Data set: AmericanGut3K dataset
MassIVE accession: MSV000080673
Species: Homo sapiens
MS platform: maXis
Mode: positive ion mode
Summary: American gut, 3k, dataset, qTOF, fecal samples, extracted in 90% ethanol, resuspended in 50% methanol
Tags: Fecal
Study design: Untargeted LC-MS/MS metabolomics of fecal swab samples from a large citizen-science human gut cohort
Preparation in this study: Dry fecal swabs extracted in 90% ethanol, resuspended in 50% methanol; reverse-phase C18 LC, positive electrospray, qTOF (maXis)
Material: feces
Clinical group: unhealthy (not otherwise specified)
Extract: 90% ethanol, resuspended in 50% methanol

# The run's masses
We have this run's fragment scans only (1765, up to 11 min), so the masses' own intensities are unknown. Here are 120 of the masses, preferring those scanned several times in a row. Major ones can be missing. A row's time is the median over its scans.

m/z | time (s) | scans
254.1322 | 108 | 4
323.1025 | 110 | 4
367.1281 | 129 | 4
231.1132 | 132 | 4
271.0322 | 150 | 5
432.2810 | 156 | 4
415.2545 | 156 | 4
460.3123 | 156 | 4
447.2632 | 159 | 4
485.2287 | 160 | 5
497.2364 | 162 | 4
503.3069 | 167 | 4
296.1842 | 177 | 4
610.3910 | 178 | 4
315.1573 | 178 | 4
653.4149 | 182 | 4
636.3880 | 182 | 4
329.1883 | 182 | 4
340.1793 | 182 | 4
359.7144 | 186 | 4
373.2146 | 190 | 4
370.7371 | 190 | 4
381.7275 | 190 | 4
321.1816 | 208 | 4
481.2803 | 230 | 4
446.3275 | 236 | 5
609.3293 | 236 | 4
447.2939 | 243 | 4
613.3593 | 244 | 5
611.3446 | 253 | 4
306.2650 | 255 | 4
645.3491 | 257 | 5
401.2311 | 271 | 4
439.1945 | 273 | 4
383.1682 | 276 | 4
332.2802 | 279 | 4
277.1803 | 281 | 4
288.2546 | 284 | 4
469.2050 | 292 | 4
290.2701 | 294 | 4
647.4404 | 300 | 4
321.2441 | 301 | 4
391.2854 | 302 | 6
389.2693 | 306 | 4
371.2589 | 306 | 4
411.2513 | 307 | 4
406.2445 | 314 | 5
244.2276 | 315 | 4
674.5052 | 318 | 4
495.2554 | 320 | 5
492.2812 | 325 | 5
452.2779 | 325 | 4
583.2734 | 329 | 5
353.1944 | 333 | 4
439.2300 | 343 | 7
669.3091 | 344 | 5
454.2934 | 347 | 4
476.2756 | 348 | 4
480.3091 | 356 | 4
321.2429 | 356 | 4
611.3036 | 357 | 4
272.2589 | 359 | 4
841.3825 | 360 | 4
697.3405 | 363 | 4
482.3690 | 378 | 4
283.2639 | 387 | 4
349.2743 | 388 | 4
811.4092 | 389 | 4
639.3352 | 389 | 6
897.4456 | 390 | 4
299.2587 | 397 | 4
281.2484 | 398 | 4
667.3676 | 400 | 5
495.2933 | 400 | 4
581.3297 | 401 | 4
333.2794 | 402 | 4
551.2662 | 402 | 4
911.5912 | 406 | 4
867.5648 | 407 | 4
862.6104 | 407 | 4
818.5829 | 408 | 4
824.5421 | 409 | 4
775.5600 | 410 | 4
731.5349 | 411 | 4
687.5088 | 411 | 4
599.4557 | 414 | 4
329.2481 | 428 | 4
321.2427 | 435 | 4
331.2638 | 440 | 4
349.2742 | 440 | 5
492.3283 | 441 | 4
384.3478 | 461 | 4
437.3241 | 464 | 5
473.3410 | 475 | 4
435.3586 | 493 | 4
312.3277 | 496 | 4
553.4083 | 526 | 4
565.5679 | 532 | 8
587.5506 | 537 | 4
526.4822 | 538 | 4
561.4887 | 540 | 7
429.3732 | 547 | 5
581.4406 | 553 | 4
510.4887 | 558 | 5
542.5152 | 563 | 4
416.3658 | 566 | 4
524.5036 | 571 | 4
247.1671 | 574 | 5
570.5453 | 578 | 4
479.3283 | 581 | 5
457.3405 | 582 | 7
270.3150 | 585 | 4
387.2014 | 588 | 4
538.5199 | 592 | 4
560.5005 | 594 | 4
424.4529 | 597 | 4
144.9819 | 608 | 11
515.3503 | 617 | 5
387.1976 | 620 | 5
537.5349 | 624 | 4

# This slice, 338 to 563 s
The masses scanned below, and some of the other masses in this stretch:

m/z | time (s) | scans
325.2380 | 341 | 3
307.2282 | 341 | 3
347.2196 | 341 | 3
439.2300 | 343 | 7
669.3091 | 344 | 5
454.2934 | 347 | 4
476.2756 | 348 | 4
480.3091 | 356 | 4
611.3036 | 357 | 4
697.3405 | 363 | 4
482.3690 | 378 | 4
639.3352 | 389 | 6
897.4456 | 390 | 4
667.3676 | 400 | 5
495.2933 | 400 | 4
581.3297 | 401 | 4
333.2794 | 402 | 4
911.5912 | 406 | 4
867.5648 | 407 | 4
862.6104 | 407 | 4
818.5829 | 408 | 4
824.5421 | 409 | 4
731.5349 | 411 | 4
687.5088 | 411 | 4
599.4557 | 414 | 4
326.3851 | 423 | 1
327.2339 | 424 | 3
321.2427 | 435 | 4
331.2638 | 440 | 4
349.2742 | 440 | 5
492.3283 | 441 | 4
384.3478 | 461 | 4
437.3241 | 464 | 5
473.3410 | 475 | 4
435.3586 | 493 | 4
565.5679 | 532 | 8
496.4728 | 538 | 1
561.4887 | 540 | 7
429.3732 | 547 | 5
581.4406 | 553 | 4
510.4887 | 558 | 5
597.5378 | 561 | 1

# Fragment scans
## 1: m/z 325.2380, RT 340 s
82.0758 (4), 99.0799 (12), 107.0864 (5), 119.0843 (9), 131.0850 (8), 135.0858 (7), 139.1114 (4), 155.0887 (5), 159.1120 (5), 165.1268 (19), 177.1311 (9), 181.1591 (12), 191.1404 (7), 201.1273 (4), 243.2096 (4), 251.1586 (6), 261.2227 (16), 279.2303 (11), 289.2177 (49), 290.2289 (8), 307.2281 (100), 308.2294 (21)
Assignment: Ion formula probably C19H33O4+. A better scan would help confirm this.

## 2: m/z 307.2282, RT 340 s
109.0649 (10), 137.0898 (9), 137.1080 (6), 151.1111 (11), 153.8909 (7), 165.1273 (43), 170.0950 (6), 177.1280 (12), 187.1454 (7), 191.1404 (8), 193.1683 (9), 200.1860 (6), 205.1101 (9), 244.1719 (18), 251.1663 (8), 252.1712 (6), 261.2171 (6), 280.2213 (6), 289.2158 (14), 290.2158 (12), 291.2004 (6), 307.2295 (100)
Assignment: Mass differences fit H2O to 289.2158, C4H8 to 251.1663. Fragments with one fitting formula: 109.0649 C7H9O+. Formula: undetermined. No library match.

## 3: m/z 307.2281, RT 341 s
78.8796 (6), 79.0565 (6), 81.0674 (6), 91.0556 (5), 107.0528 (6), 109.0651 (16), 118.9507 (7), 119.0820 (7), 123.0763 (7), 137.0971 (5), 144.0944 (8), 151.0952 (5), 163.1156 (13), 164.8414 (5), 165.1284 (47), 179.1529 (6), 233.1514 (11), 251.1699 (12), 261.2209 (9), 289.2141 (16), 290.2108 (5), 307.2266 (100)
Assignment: Mass differences fit CH2O2 to 261.2209. Fragments with one fitting formula: 109.0651 C7H9O+. Formula: undetermined. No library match.

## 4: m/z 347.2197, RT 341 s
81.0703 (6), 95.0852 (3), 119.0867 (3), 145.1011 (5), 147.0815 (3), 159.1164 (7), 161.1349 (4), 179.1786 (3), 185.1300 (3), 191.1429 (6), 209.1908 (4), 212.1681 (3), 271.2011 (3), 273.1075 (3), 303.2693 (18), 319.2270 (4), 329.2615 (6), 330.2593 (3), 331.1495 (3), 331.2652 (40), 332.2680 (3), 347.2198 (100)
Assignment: Fragments with one fitting formula: 159.1164 C12H15+, 145.1011 C11H13+, 95.0852 C7H11+, 81.0703 C6H9+. Formula: undetermined. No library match.

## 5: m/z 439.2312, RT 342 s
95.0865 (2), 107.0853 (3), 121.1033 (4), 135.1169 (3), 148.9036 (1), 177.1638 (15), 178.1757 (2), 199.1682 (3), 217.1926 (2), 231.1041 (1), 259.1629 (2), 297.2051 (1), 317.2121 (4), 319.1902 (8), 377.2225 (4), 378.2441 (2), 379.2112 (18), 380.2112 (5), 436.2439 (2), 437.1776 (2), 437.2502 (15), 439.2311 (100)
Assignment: The ion is C21H36NaO8+. A better scan would help confirm this.
Assigned peaks:
  107.0853: C8H11+
  135.1169: C10H15+
  177.1638: C13H21+
  199.1682: C12H23O2+
  297.2051: C17H29O4+
  317.2121: C20H29O3+
  319.1902: C19H27O4+
  379.2112: C21H31O6+
  439.2311: C21H36NaO8+ precursor

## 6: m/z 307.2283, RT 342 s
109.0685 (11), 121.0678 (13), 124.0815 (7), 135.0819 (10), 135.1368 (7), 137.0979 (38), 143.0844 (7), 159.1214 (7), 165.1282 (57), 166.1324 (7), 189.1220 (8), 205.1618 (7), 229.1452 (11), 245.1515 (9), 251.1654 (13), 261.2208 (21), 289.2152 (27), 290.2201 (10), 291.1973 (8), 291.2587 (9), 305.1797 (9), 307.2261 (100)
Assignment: Ion formula probably C19H31O3+.

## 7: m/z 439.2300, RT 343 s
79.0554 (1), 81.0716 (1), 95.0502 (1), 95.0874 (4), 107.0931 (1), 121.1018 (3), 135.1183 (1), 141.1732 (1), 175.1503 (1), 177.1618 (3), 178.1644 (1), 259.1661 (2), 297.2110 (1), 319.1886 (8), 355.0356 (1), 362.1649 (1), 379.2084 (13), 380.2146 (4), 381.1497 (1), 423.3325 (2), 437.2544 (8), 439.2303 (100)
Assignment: The ion is C21H36NaO8+. A better scan would help confirm this.
Assigned peaks:
  121.1018: C9H13+
  259.1661: C15H24NaO2+
  379.2084: C19H32NaO6+ loss of C2H4O2
  381.1497: C17H26NaO8+ loss of C4H10
  439.2303: C21H36NaO8+ precursor

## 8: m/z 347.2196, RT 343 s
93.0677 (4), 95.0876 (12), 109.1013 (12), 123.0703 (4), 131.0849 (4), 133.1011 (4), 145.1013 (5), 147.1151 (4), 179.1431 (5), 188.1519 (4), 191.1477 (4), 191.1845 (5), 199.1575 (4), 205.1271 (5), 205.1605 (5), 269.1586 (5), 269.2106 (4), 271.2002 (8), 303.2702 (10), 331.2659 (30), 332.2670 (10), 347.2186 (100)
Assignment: Fragments with one fitting formula: 145.1013 C11H13+, 131.0849 C10H11+, 109.1013 C8H13+. Formula: undetermined. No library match.

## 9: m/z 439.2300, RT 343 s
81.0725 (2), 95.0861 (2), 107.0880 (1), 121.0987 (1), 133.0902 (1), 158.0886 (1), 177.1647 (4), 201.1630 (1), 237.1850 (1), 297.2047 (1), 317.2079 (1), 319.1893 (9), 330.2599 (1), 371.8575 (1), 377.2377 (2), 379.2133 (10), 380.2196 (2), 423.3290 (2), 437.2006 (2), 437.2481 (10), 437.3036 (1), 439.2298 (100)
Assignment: Ion formula probably C21H36NaO8+.

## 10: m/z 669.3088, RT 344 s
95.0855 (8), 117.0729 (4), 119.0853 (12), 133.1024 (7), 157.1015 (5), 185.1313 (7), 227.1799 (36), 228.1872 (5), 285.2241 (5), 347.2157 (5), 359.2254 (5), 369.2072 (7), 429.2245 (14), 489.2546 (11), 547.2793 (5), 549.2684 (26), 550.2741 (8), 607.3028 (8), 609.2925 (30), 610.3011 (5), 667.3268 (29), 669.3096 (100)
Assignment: Ion formula probably C31H50NaO14+.
Assigned peaks:
  95.0855: C7H11+
  119.0853: C9H11+
  157.1015: C12H13+
  185.1313: C14H17+
  227.1799: C17H23+
  228.1872: C17H24+•
  429.2245: C23H34NaO6+
  489.2546: C20H41O13+
  609.2925: C31H45O12+
  610.3011: C31H46O12+•
  669.3096: C31H50NaO14+ precursor

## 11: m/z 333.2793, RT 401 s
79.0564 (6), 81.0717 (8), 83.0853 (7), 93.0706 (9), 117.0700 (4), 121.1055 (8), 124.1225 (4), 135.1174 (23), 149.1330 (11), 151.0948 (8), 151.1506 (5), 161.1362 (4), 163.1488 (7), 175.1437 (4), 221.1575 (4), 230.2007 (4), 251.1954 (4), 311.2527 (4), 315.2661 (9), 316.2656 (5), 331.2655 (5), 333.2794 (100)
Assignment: The ion is C22H37O2+.

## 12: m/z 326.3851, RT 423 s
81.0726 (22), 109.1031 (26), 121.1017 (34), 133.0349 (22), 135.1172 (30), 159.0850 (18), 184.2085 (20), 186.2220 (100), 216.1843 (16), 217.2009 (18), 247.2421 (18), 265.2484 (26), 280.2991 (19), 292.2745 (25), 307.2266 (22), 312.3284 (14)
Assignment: Fragments with one fitting formula: 121.1017 C9H13+. Formula: undetermined. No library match.

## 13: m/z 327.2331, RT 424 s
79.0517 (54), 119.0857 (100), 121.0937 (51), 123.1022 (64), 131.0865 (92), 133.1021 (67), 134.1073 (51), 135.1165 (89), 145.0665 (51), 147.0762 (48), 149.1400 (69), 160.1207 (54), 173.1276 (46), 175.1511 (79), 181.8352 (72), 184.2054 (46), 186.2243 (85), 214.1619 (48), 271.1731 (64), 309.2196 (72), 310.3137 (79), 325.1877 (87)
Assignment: Ion formula probably C22H31O2+.

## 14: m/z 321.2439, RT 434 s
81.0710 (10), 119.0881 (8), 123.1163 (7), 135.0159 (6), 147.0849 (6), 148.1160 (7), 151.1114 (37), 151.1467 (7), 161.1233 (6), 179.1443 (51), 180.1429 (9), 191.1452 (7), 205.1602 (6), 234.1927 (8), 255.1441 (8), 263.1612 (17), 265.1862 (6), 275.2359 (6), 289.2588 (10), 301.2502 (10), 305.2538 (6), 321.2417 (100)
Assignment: The ion is C20H33O3+. A better scan would help confirm this.

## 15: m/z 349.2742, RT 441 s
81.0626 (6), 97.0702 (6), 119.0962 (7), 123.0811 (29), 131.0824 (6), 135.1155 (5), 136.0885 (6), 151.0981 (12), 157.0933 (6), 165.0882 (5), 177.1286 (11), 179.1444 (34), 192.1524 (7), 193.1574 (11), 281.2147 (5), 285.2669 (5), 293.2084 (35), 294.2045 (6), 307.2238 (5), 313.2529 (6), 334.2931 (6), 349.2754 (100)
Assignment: Ion formula probably C22H37O3+. A better scan would help confirm this.

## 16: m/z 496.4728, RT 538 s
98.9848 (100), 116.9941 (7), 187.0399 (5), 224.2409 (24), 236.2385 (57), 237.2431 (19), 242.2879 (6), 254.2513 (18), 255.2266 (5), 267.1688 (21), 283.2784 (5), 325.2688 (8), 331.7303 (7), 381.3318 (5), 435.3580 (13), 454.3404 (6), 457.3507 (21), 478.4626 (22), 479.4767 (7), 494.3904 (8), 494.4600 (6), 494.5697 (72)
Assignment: The ion is C31H62NO3+. A better scan would help confirm this. Some main peaks are unassigned, so the spectrum may be mixed.

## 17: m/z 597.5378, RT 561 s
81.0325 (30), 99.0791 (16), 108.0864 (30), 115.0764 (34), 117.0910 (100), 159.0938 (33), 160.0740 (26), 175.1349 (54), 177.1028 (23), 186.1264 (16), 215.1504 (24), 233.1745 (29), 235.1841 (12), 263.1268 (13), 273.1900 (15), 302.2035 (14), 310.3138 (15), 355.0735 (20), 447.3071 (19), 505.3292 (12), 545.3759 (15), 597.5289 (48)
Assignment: Formula: undetermined. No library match.

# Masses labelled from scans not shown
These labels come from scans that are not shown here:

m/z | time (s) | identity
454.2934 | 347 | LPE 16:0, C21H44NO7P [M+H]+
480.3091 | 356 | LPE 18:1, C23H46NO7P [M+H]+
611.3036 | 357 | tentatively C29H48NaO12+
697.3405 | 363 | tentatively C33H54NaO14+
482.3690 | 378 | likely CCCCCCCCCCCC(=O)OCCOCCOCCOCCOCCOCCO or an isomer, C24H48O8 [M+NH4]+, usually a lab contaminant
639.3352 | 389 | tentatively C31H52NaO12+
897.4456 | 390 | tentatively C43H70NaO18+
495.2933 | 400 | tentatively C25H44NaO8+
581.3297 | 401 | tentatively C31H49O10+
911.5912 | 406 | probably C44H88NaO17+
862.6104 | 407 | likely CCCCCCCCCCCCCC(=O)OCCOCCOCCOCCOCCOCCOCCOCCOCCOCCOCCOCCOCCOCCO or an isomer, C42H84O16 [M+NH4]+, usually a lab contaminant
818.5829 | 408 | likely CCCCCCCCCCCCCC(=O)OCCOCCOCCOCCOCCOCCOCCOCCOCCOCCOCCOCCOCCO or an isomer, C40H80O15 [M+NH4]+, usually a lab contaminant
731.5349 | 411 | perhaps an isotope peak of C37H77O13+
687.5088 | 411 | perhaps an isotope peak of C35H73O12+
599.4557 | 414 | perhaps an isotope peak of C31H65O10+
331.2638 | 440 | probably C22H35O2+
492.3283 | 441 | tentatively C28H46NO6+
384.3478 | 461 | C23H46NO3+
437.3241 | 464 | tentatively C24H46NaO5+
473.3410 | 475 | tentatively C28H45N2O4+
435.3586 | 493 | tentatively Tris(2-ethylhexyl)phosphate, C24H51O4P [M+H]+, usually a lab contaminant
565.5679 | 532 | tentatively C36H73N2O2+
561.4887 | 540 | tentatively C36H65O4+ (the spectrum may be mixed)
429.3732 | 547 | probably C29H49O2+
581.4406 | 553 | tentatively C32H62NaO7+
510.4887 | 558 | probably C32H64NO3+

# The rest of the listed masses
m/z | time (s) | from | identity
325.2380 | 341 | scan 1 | tentatively C19H33O4+
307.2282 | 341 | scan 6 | tentatively C19H31O3+
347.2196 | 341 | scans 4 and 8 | unknown
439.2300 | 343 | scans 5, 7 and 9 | probably C21H36NaO8+
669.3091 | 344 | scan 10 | tentatively C31H50NaO14+
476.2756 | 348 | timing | probably [M+Na]+ of the molecule that gives 454.2934 (LPE 16:0)
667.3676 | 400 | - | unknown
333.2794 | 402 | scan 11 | probably C22H37O2+
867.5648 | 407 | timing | probably [M+Na]+ of the molecule that gives 862.6104 (C42H84O16), usually a lab contaminant
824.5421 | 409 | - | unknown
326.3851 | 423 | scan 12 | unknown
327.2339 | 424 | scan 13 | tentatively C22H31O2+
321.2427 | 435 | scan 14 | probably C20H33O3+
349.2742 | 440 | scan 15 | tentatively C22H37O3+
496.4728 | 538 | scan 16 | probably C31H62NO3+ (the spectrum may be mixed)
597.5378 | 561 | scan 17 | unknown

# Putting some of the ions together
- At 347 s, 2 masses probably come from one molecule, LPE 16:0 (C21H44NO7P): 454.2934 [M+H]+ and 476.2756 [M+Na]+.
- At 407 s, 2 masses probably come from one molecule, likely CCCCCCCCCCCCCC(=O)OCCOCCOCCOCCOCCOCCOCCOCCOCCOCCOCCOCCOCCOCCO or an isomer (C42H84O16), usually a lab contaminant: 862.6104 [M+NH4]+ and 867.5648 [M+Na]+.